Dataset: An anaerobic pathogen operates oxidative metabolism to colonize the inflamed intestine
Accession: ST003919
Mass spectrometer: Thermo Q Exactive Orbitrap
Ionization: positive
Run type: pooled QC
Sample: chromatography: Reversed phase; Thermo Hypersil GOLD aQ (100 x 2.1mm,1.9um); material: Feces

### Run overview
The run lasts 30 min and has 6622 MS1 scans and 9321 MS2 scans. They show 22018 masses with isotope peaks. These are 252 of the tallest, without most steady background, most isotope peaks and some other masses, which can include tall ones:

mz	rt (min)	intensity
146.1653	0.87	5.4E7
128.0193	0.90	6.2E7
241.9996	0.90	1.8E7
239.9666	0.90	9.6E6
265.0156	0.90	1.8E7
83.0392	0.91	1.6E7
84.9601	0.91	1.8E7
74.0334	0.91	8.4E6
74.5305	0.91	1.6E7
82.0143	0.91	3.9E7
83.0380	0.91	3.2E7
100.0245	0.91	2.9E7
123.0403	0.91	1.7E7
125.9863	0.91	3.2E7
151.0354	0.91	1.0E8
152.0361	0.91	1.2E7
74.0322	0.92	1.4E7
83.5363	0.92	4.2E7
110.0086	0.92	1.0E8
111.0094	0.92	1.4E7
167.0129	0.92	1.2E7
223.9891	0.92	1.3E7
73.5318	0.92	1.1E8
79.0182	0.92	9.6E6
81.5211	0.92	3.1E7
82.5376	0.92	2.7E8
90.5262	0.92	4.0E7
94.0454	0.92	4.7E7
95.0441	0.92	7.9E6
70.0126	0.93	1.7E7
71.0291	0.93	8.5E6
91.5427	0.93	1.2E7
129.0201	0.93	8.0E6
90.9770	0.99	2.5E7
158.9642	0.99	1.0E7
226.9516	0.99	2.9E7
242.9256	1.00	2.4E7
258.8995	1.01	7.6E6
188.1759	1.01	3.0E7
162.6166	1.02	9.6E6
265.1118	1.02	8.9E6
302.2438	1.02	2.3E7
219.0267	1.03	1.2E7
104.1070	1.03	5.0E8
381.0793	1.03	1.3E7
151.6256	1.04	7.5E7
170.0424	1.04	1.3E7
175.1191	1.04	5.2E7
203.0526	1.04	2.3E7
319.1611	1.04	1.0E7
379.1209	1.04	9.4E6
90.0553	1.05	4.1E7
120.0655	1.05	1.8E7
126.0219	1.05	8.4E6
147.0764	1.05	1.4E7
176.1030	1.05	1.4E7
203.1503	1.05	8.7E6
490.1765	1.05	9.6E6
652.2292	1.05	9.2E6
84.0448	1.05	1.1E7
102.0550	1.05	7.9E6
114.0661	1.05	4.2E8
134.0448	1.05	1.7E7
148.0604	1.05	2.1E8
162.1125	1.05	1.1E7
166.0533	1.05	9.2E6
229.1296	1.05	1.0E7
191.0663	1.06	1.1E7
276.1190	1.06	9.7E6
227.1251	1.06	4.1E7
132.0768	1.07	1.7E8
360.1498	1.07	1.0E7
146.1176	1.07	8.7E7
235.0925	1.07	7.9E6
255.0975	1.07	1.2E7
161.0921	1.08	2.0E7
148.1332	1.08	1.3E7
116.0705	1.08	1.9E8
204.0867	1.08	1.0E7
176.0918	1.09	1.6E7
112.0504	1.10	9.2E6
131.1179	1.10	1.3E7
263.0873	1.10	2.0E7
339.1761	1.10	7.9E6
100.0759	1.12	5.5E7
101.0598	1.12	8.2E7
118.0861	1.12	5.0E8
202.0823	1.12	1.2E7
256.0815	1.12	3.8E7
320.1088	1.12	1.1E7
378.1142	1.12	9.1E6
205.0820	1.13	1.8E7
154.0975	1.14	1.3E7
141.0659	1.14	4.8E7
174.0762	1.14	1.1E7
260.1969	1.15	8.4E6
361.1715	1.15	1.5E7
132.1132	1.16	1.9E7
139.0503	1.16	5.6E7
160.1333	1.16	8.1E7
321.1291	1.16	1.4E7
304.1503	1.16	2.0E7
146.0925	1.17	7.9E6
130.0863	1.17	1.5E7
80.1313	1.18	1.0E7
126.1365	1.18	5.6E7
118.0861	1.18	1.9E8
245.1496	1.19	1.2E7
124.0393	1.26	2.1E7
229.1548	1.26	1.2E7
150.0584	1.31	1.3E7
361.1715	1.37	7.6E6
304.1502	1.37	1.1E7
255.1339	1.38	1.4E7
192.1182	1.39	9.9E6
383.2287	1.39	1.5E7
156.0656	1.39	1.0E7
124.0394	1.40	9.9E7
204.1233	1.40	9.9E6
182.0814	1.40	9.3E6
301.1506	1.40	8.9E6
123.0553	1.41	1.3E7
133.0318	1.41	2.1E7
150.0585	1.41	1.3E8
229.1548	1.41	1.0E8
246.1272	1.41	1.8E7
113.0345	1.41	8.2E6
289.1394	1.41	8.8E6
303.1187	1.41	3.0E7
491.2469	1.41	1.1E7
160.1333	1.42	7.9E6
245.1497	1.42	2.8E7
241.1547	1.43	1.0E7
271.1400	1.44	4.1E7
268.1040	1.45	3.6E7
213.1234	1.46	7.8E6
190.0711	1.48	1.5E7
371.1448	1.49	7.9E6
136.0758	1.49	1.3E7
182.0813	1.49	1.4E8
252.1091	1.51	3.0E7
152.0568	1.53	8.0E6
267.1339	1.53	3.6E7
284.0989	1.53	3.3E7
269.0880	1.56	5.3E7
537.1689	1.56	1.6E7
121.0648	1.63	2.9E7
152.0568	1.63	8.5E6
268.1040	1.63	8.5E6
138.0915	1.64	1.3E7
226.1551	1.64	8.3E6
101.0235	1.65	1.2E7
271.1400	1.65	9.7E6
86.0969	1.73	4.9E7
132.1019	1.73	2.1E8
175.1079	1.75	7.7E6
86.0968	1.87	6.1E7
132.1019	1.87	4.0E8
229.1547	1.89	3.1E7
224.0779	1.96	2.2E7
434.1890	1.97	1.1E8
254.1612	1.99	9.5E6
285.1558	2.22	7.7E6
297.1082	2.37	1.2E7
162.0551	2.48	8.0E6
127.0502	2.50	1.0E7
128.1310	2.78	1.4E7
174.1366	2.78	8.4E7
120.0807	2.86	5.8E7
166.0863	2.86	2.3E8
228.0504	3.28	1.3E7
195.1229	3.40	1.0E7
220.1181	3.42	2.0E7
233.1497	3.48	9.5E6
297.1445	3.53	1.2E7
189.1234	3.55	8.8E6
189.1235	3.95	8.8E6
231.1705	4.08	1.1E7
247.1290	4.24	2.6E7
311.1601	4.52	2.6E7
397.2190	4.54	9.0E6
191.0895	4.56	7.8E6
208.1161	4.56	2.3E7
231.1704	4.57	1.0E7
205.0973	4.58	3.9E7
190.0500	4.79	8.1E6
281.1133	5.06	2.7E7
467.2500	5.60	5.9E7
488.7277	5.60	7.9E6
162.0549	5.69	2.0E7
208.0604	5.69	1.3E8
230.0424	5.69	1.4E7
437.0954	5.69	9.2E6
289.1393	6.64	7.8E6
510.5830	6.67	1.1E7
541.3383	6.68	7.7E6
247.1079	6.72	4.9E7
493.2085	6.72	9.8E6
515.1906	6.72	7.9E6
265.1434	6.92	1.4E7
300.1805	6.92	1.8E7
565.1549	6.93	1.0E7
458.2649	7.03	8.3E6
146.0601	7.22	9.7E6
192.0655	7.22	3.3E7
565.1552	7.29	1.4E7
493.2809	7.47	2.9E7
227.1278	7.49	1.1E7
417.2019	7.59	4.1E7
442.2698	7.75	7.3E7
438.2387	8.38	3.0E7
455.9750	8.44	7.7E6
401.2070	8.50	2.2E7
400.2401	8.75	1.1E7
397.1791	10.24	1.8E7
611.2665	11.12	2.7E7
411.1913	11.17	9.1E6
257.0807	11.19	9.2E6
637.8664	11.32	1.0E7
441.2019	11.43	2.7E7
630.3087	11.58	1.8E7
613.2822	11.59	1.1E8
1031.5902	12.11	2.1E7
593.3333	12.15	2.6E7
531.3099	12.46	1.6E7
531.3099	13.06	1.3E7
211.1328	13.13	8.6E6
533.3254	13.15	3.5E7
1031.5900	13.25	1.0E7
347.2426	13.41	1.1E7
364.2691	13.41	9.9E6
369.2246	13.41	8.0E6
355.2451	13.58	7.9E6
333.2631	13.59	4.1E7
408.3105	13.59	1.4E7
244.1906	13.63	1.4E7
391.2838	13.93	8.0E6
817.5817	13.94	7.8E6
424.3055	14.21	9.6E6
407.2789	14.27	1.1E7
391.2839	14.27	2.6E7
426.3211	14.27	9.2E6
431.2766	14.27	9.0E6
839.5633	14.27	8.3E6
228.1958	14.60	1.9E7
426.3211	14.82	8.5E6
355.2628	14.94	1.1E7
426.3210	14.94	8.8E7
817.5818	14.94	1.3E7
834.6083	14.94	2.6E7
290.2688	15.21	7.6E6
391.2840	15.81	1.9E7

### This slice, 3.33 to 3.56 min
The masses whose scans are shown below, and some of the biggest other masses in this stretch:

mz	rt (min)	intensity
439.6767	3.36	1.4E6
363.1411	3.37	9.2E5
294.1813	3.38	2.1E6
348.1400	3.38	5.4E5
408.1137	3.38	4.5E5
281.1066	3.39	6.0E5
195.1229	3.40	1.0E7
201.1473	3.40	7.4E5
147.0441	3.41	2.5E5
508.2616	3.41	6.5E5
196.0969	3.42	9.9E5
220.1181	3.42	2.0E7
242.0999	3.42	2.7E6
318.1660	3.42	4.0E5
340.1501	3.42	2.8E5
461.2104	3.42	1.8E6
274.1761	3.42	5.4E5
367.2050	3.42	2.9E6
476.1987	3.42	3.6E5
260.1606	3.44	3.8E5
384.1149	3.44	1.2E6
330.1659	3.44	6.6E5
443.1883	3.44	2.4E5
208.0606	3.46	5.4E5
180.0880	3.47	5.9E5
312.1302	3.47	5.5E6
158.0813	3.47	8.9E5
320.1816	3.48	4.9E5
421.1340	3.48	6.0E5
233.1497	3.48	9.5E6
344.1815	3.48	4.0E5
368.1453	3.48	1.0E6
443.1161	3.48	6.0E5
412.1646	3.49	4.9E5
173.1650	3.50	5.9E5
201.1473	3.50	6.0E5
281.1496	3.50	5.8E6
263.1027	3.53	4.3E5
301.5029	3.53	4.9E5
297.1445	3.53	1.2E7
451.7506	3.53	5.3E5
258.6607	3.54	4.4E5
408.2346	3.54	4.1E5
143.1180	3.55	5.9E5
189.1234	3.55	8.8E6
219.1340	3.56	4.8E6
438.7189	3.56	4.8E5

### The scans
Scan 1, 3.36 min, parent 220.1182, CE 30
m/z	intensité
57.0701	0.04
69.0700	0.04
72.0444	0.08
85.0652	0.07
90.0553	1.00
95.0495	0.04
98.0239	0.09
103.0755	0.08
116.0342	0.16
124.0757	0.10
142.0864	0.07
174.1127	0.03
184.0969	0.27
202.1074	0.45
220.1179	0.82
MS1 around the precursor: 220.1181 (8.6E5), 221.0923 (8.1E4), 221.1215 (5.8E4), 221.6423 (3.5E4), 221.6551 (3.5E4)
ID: Level 2: pantothenic acid | C9H17NO5 | [M+H]+ | CC(C)(CO)C(O)C(=O)NCCC(=O)O.
Peak formulas, by exact mass: m/z 220.1179 C9H18NO5+ precursor; m/z 202.1074 C9H16NO4+ (H2O lost); m/z 184.0969 C9H14NO3+ (2 H2O lost); m/z 174.1127 C8H16NO3+ (CH2O2 lost); m/z 142.0864 C7H12NO2+ (C2H6O3 lost); m/z 124.0757 C7H10NO+; m/z 116.0342 C4H6NO3+ (*C(=O)NCCC(=O)O); m/z 103.0755 C5H11O2+ (*C(O)C(C)(C)CO); m/z 98.0239 C4H4NO2+; m/z 95.0495 C6H7O+; m/z 90.0553 C3H8NO2+; m/z 85.0652 C5H9O+; m/z 72.0444 C3H6NO+; m/z 69.0700 C5H9+; m/z 57.0701 C4H9+

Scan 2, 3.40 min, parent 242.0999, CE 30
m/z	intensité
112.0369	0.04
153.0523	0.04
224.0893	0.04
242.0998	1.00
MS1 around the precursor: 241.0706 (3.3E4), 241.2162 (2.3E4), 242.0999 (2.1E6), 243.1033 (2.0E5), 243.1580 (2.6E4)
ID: Comes out with scan 1, and together they fit one molecule, C9H17NO5, as [M+H]+ there and [M+Na]+ here. [M+Na]+ of C9H17NO5, probably pantothenic acid, CC(C)(CO)C(O)C(=O)NCCC(=O)O. (p = 0.85).
Peak formulas, by exact mass: m/z 242.0998 C9H17NNaO5+ precursor; m/z 224.0893 C9H15NNaO4+ (H2O lost); m/z 153.0523 C6H10NaO3+ (C3H7NO2 lost); m/z 112.0369 C3H7NNaO2+
Chance of each structure for C9H17NO5 [M+Na]+: pantothenic acid, CC(C)(CO)C(O)C(=O)NCCC(=O)O, p=0.85; not listed, p=0.15

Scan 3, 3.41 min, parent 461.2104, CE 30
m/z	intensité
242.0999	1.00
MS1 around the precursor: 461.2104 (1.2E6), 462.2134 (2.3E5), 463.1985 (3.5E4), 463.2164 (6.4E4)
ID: Comes out with scan 1, and together they fit one molecule, C9H17NO5, as [M+H]+ there and [2M+Na]+ here. So this ion is probably C18H34N2NaO10+.
Peak formulas, by exact mass: m/z 242.0999 C9H17NNaO5+

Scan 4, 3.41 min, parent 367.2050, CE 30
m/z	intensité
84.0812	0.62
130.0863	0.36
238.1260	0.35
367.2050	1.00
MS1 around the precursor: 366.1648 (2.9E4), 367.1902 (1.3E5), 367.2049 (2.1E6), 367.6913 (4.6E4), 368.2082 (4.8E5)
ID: Best ion formula, uncertain: C19H31N2O3S+. (p = 0.62).
Peak formulas, by exact mass: m/z 367.2050 C19H31N2O3S+ precursor; m/z 238.1260 C13H20NOS+; m/z 130.0863 C6H12NO2+; m/z 84.0812 C5H10N+

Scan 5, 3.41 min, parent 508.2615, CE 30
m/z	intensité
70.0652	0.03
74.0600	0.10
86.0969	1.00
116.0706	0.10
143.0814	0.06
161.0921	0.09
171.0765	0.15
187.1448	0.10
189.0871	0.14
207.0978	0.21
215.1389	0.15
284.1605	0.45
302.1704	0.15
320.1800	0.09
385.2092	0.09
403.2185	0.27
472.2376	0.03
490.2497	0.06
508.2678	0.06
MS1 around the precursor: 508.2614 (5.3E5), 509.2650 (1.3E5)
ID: Likely formula C20H37N5O10 ([M+H]+, ion C20H38N5O10+). (p = 0.85).
Peak formulas, by exact mass: m/z 490.2497 C20H36N5O9+ (H2O lost); m/z 403.2185 C17H31N4O7+; m/z 385.2092 C17H29N4O6+; m/z 302.1704 C13H24N3O5+; m/z 284.1605 C13H22N3O4+; m/z 215.1389 C10H19N2O3+; m/z 207.0978 C7H15N2O5+; m/z 189.0871 C7H13N2O4+; m/z 187.1448 C9H19N2O2+; m/z 171.0765 C7H11N2O3+; m/z 161.0921 C6H13N2O3+; m/z 143.0814 C6H11N2O2+; m/z 116.0706 C5H10NO2+; m/z 86.0969 C5H12N+; m/z 74.0600 C3H8NO+

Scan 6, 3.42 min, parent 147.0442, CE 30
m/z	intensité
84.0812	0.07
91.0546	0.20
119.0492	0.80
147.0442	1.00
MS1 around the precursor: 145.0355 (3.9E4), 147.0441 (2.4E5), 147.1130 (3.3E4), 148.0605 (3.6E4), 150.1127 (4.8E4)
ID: Ion formula C9H7O2+; adduct and structure open. (p = 0.99).
Peak formulas, by exact mass: m/z 147.0442 C9H7O2+ precursor; m/z 119.0492 C8H7O+ (CO lost); m/z 91.0546 C7H7+ (C2O2 lost)

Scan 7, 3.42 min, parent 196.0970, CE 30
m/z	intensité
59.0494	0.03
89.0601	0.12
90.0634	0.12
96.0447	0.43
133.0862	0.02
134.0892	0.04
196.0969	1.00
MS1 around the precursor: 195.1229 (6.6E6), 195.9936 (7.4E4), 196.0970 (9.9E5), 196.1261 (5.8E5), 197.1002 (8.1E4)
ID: Best ion formula, uncertain: C10H14NO3+. (p = 0.88).
Peak formulas, by exact mass: m/z 196.0969 C10H14NO3+ precursor; m/z 96.0447 C5H6NO+; m/z 89.0601 C4H9O2+; m/z 59.0494 C3H7O+

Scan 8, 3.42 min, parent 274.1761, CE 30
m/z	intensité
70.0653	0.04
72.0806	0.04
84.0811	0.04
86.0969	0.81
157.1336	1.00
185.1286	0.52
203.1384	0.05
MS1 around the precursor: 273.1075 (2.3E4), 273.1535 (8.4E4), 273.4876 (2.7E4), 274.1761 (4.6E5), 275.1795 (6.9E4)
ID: Likely formula C12H23N3O4 ([M+H]+, ion C12H24N3O4+). (p = 0.97).
Peak formulas, by exact mass: m/z 203.1384 C9H19N2O3+ (C3H5NO lost); m/z 185.1286 C9H17N2O2+ (C3H7NO2 lost); m/z 157.1336 C8H17N2O+; m/z 86.0969 C5H12N+; m/z 84.0811 C5H10N+; m/z 70.0653 C4H8N+
Chance of each structure for C12H23N3O4 [M+H]+: Ile-Ala-Ala, CCC(C)C(N)C(=O)NC(C)C(=O)NC(C)C(=O)O, p=0.15; Leu-Ala-Ala, CC(C)CC(N)C(=O)NC(C)C(=O)NC(C)C(=O)O, p=0.11; not listed, p=0.74

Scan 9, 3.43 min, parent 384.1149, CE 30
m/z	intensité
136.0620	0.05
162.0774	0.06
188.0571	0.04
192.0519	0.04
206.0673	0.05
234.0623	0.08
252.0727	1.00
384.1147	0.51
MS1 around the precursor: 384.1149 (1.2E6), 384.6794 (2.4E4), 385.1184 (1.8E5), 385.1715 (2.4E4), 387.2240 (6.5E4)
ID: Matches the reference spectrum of S-N6-succinyladenosine. Formula C14H17N5O8, ion [M+H]+, structure O=C(O)CC(Nc1ncnc2c1ncn2C1OC(CO)C(O)C1O)C(=O)O.
Peak formulas, by exact mass: m/z 384.1147 C14H18N5O8+ precursor; m/z 252.0727 C9H10N5O4+ (*n1cnc2c(NC(CC(=O)O)C(=O)O)ncnc21); m/z 234.0623 C9H8N5O3+; m/z 206.0673 C8H8N5O2+; m/z 192.0519 C7H6N5O2+; m/z 188.0571 C8H6N5O+; m/z 162.0774 C7H8N5+; m/z 136.0620 C5H6N5+ protonated adenine

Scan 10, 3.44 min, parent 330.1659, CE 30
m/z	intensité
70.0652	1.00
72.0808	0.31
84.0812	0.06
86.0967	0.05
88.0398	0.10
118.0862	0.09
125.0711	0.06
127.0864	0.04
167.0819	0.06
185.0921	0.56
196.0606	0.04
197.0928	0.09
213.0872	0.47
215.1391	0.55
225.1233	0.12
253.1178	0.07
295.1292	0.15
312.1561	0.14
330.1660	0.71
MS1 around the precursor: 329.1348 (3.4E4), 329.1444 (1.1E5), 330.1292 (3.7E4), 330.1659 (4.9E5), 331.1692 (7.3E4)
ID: [M+H]+ of C14H23N3O6; a weak lead is Asp-Pro-Val, CC(C)C(NC(=O)C1CCCN1C(=O)C(N)CC(=O)O)C(=O)O or something close to it. (p = 0.67).
Peak formulas, by exact mass: m/z 330.1660 C14H24N3O6+ precursor; m/z 312.1561 C14H22N3O5+ (H2O lost); m/z 295.1292 C14H19N2O5+ (H2O + NH3 lost); m/z 253.1178 C12H17N2O4+ (C2H7NO2 lost); m/z 225.1233 C11H17N2O3+; m/z 215.1391 C10H19N2O3+; m/z 213.0872 C9H13N2O4+; m/z 197.0928 C9H13N2O3+; m/z 185.0921 C8H13N2O3+; m/z 167.0819 C8H11N2O2+; m/z 125.0711 C6H9N2O+; m/z 118.0862 C5H12NO2+; m/z 88.0398 C3H6NO2+; m/z 86.0967 C5H12N+; m/z 84.0812 C5H10N+; m/z 72.0808 C4H10N+; m/z 70.0652 C4H8N+

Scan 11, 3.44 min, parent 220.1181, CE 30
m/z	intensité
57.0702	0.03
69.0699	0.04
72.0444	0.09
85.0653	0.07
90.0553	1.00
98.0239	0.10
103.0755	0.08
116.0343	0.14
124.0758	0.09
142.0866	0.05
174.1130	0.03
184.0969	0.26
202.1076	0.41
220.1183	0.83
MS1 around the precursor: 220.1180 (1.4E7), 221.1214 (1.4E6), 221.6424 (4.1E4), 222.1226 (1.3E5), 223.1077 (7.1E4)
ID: Putatively pantothenic acid (C9H17NO5, [M+H]+): CC(C)(CO)C(O)C(=O)NCCC(=O)O.
Peak formulas, by exact mass: m/z 220.1183 C9H18NO5+ precursor; m/z 202.1076 C9H16NO4+ (H2O lost); m/z 184.0969 C9H14NO3+ (2 H2O lost); m/z 174.1130 C8H16NO3+ (CH2O2 lost); m/z 142.0866 C7H12NO2+ (C2H6O3 lost); m/z 124.0758 C7H10NO+; m/z 116.0343 C4H6NO3+ (*C(=O)NCCC(=O)O); m/z 103.0755 C5H11O2+ (*C(O)C(C)(C)CO); m/z 98.0239 C4H4NO2+; m/z 90.0553 C3H8NO2+; m/z 85.0653 C5H9O+; m/z 72.0444 C3H6NO+; m/z 69.0699 C5H9+; m/z 57.0702 C4H9+

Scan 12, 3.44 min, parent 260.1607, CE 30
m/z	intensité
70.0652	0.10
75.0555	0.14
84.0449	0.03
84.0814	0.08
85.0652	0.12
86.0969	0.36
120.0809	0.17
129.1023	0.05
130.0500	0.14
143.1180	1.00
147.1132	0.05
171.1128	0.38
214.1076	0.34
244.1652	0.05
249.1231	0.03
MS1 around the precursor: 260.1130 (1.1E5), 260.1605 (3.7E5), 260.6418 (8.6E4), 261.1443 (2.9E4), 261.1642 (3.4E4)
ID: Likely formula C11H21N3O4 ([M+H]+, ion C11H22N3O4+). (p = 0.96).
Peak formulas, by exact mass: m/z 214.1076 C10H16NO4+ (CH6N2 lost); m/z 171.1128 C8H15N2O2+ (C3H7NO2 lost); m/z 147.1132 C6H15N2O2+; m/z 143.1180 C7H15N2O+; m/z 130.0500 C5H8NO3+; m/z 129.1023 C6H13N2O+; m/z 120.0809 C8H10N+; m/z 86.0969 C5H12N+; m/z 85.0652 C5H9O+; m/z 84.0814 C5H10N+; m/z 75.0555 C2H7N2O+; m/z 70.0652 C4H8N+

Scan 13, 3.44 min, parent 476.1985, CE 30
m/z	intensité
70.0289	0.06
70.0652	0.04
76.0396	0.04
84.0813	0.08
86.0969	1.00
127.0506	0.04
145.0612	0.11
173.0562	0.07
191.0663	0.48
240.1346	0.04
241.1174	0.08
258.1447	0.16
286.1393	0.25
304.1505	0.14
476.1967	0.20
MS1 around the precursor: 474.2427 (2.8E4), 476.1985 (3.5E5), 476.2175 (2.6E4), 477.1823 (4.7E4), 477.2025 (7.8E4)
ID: Likely formula C18H29N5O10 ([M+H]+, ion C18H30N5O10+). (p = 0.99). Likely class: Polypeptides.
Peak formulas, by exact mass: m/z 476.1967 C18H30N5O10+ precursor; m/z 304.1505 C12H22N3O6+; m/z 286.1393 C12H20N3O5+; m/z 258.1447 C11H20N3O4+; m/z 240.1346 C11H18N3O3+; m/z 191.0663 C6H11N2O5+; m/z 173.0562 C6H9N2O4+; m/z 145.0612 C5H9N2O3+; m/z 86.0969 C5H12N+; m/z 84.0813 C5H10N+; m/z 76.0396 C2H6NO2+; m/z 70.0652 C4H8N+; m/z 70.0289 C3H4NO+

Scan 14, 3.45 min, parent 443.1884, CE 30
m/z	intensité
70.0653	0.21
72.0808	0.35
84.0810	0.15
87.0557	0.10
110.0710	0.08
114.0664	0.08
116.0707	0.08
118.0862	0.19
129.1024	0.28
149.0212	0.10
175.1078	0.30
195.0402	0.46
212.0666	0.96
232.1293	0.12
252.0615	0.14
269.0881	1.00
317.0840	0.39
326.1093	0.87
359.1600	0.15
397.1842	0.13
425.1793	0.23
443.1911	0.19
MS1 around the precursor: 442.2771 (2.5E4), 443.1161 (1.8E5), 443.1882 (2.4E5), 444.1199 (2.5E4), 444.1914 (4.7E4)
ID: Likely formula C17H26N6O8 ([M+H]+, ion C17H27N6O8+). (p = 0.87).
Peak formulas, by exact mass: m/z 443.1911 C17H27N6O8+ precursor; m/z 425.1793 C17H25N6O7+ (H2O lost); m/z 397.1842 C16H25N6O6+ (CH2O2 lost); m/z 326.1093 C12H16N5O6+; m/z 317.0840 C9H13N6O7+; m/z 269.0881 C10H13N4O5+; m/z 252.0615 C10H10N3O5+; m/z 232.1293 C9H18N3O4+; m/z 212.0666 C8H10N3O4+; m/z 195.0402 C8H7N2O4+; m/z 175.1078 C7H15N2O3+; m/z 129.1024 C6H13N2O+; m/z 118.0862 C5H12NO2+; m/z 116.0707 C5H10NO2+; m/z 114.0664 C4H8N3O+; m/z 110.0710 C5H8N3+; m/z 87.0557 C3H7N2O+; m/z 84.0810 C5H10N+; m/z 72.0808 C4H10N+; m/z 70.0653 C4H8N+

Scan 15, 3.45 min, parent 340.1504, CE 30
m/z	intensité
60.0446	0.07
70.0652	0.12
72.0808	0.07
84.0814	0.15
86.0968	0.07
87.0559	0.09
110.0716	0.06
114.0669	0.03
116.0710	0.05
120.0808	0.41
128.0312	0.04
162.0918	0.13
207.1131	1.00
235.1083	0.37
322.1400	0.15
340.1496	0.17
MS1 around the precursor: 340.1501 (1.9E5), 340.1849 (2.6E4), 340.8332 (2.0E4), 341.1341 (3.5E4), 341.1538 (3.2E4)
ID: [M+H]+ of C15H21N3O6; a weak lead is Ser-Phe-Ser, NC(CO)C(=O)NC(Cc1ccccc1)C(=O)NC(CO)C(=O)O or something close to it. (p = 0.64). Likely class: Polypeptides.
Peak formulas, by exact mass: m/z 340.1496 C15H22N3O6+ precursor; m/z 322.1400 C15H20N3O5+ (H2O lost); m/z 235.1083 C12H15N2O3+; m/z 207.1131 C11H15N2O2+; m/z 162.0918 C10H12NO+; m/z 120.0808 C8H10N+; m/z 116.0710 C5H10NO2+; m/z 110.0716 C5H8N3+; m/z 87.0559 C3H7N2O+; m/z 86.0968 C5H12N+; m/z 84.0814 C5H10N+; m/z 72.0808 C4H10N+; m/z 70.0652 C4H8N+; m/z 60.0446 C2H6NO+

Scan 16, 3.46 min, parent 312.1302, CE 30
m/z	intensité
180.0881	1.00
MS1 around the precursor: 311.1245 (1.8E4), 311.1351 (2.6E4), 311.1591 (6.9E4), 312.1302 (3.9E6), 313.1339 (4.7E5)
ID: Likely formula C12H17N5O5 ([M+H]+, ion C12H18N5O5+). A better scan would help confirm this. (p = 0.75).
Peak formulas, by exact mass: m/z 180.0881 C7H10N5O+

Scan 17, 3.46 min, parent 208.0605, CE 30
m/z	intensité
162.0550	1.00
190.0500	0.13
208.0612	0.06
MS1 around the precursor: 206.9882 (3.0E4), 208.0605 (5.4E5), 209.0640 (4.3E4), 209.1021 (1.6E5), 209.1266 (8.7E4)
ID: Likely formula C10H9NO4 ([M+H]+, ion C10H10NO4+). (p = 0.97).
Peak formulas, by exact mass: m/z 208.0612 C10H10NO4+ precursor; m/z 190.0500 C10H8NO3+ (H2O lost); m/z 162.0550 C9H8NO2+ (CH2O2 lost)
Chance of each structure for C10H9NO4 [M+H]+: 2-(6-hydroxy-2-oxo-1,3-dihydroindol-3-yl)acetic acid, O=C(O)CC1C(=O)Nc2cc(O)ccc21, p=0.08; 2-(5-hydroxy-2-oxo-1,3-dihydroindol-3-yl)acetic acid, O=C(O)CC1C(=O)Nc2ccc(O)cc21 (in silico), p=0.04; not listed, p=0.88

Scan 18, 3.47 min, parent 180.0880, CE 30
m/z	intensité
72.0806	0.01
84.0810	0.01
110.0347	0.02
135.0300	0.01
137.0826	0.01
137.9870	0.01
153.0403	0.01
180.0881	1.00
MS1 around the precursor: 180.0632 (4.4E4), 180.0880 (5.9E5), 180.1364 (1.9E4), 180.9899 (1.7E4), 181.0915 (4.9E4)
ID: Comes out with scan 16, whose fragments include this mass, so it may be a piece broken off in the ion source. Without that clue: Likely formula C7H9N5O ([M+H]+, ion C7H10N5O+). (p = 0.91).
Peak formulas, by exact mass: m/z 180.0881 C7H10N5O+ precursor; m/z 137.0826 C6H9N4+ (HNCO lost); m/z 135.0300 C5H3N4O+ (C2H7N lost); m/z 110.0347 C4H4N3O+ (C3H6N2 lost); m/z 84.0810 C5H10N+ (C2N4O lost)
Chance of each structure for C7H9N5O [M+H]+: CN(C)c1nc2nc[nH]c2c(=O)[nH]1, p=0.24; N2-Ethyl-guanine, CCNc1nc2nc[nH]c2c(=O)[nH]1, p=0.10; not listed, p=0.66

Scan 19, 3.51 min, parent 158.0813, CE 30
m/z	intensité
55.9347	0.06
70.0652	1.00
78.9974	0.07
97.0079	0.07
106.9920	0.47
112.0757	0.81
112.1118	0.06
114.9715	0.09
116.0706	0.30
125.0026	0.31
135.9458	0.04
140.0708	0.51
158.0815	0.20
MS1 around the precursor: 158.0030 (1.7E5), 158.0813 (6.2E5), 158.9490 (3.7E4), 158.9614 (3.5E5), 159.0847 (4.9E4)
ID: [M+H]+ of C7H11NO3, probably N-acetylproline, CC(=O)N1CCCC1C(=O)O. (p = 0.77).
Peak formulas, by exact mass: m/z 158.0815 C7H12NO3+ precursor; m/z 140.0708 C7H10NO2+ (H2O lost); m/z 116.0706 C5H10NO2+ (C2H2O lost); m/z 112.0757 C6H10NO+ (CH2O2 lost); m/z 70.0652 C4H8N+ pyrrolinium (proline/pyrrolidine immonium)
Chance of each structure for C7H11NO3 [M+H]+: N-acetylproline, CC(=O)N1CCCC1C(=O)O, p=0.77; 2-acetamidopent-4-enoic acid, C=CCC(NC(C)=O)C(=O)O, p=0.03; not listed, p=0.20

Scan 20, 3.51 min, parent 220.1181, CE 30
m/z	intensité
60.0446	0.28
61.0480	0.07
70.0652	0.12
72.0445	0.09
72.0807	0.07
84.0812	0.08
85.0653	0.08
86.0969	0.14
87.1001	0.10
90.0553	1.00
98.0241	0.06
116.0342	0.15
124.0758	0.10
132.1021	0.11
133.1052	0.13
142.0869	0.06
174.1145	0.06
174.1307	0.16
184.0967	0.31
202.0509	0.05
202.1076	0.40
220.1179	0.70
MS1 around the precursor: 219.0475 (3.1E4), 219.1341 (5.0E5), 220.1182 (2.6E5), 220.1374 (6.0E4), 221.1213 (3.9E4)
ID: Tentative: pantothenic acid (C9H17NO5, [M+H]+), C(CNC(=O)C(O)C(C)(C)CO)C(=O)O, or a close isomer.
Peak formulas, by exact mass: m/z 220.1179 C9H18NO5+ precursor; m/z 202.1076 C9H16NO4+ (H2O lost); m/z 184.0967 C9H14NO3+ (2 H2O lost); m/z 142.0869 C7H12NO2+ (C2H6O3 lost); m/z 124.0758 C7H10NO+; m/z 116.0342 C4H6NO3+; m/z 98.0241 C4H4NO2+; m/z 90.0553 C3H8NO2+; m/z 86.0969 C5H12N+; m/z 85.0653 C5H9O+; m/z 72.0445 C3H6NO+

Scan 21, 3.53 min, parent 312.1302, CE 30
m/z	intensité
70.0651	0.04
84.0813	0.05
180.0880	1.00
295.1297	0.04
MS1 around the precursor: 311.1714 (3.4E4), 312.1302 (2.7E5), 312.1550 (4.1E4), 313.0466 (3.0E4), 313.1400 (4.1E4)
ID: Likely formula C12H17N5O5 ([M+H]+, ion C12H18N5O5+). (p = 0.79).
Peak formulas, by exact mass: m/z 180.0880 C7H10N5O+; m/z 84.0813 C5H10N+

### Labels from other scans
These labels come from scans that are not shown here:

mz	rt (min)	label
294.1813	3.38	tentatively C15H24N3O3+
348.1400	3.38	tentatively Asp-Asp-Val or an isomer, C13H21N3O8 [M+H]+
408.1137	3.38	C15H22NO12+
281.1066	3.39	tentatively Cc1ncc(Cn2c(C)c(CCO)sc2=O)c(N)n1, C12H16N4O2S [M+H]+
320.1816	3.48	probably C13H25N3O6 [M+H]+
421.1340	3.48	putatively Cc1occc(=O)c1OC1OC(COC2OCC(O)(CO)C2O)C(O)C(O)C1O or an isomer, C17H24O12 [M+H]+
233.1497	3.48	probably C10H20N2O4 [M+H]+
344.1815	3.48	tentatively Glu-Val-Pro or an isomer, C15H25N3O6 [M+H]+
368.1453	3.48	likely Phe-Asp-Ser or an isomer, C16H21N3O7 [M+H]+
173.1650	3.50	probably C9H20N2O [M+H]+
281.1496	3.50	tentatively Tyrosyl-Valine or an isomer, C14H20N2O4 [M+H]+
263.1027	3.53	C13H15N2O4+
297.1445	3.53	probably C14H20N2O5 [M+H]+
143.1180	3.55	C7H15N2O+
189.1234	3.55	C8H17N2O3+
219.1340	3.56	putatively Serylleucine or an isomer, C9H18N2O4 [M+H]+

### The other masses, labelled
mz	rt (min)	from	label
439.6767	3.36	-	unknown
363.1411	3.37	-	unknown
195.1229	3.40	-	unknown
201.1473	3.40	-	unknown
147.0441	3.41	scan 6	C9H7O2+
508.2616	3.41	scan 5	probably C20H37N5O10 [M+H]+
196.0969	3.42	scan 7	tentatively C10H14NO3+
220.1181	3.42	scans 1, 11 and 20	putatively pantothenic acid, C9H17NO5 [M+H]+
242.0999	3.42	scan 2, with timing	probably [M+Na]+ of the molecule that gives 220.1181 (putatively pantothenic acid)
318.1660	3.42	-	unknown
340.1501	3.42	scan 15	tentatively Ser-Phe-Ser or an isomer, C15H21N3O6 [M+H]+
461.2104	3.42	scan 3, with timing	probably [2M+Na]+ of the molecule that gives 220.1181 (putatively pantothenic acid)
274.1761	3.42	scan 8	probably C12H23N3O4 [M+H]+
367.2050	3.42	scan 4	tentatively C19H31N2O3S+
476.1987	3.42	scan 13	probably C18H29N5O10 [M+H]+
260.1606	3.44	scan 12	probably C11H21N3O4 [M+H]+
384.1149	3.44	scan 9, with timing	putatively S-N6-succinyladenosine, C14H17N5O8 [M+H]+, though it may just be [M+2Na-H]+ of the molecule that gives 340.1501 (tentatively Ser-Phe-Ser or an isomer)
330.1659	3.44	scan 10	tentatively Asp-Pro-Val or an isomer, C14H23N3O6 [M+H]+
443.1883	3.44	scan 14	probably C17H26N6O8 [M+H]+
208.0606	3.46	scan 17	probably C10H9NO4 [M+H]+
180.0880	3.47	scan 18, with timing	C7H10N5O+, probably an in-source fragment of the molecule that gives 312.1302 (C12H17N5O5)
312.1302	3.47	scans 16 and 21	probably C12H17N5O5 [M+H]+
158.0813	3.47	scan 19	likely N-acetylproline, C7H11NO3 [M+H]+
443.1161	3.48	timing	probably [M+Na]+ of the molecule that gives 421.1340 (C17H24O12)
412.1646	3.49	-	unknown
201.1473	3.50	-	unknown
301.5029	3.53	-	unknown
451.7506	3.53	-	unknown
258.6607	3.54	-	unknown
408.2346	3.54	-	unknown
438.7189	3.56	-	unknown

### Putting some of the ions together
- At 3.42 min, 3 masses probably come from one molecule, putatively pantothenic acid (C9H17NO5): 220.1181 [M+H]+, 242.0999 [M+Na]+ and 461.2104 [2M+Na]+.
- At 3.47 min, 2 masses probably come from one molecule, C12H17N5O5: 312.1302 [M+H]+ and 180.0880 fragment.
- At 3.48 min, 2 masses probably come from one molecule, putatively Cc1occc(=O)c1OC1OC(COC2OCC(O)(CO)C2O)C(O)C(O)C1O or an isomer (C17H24O12): 421.1340 [M+H]+ and 443.1161 [M+Na]+.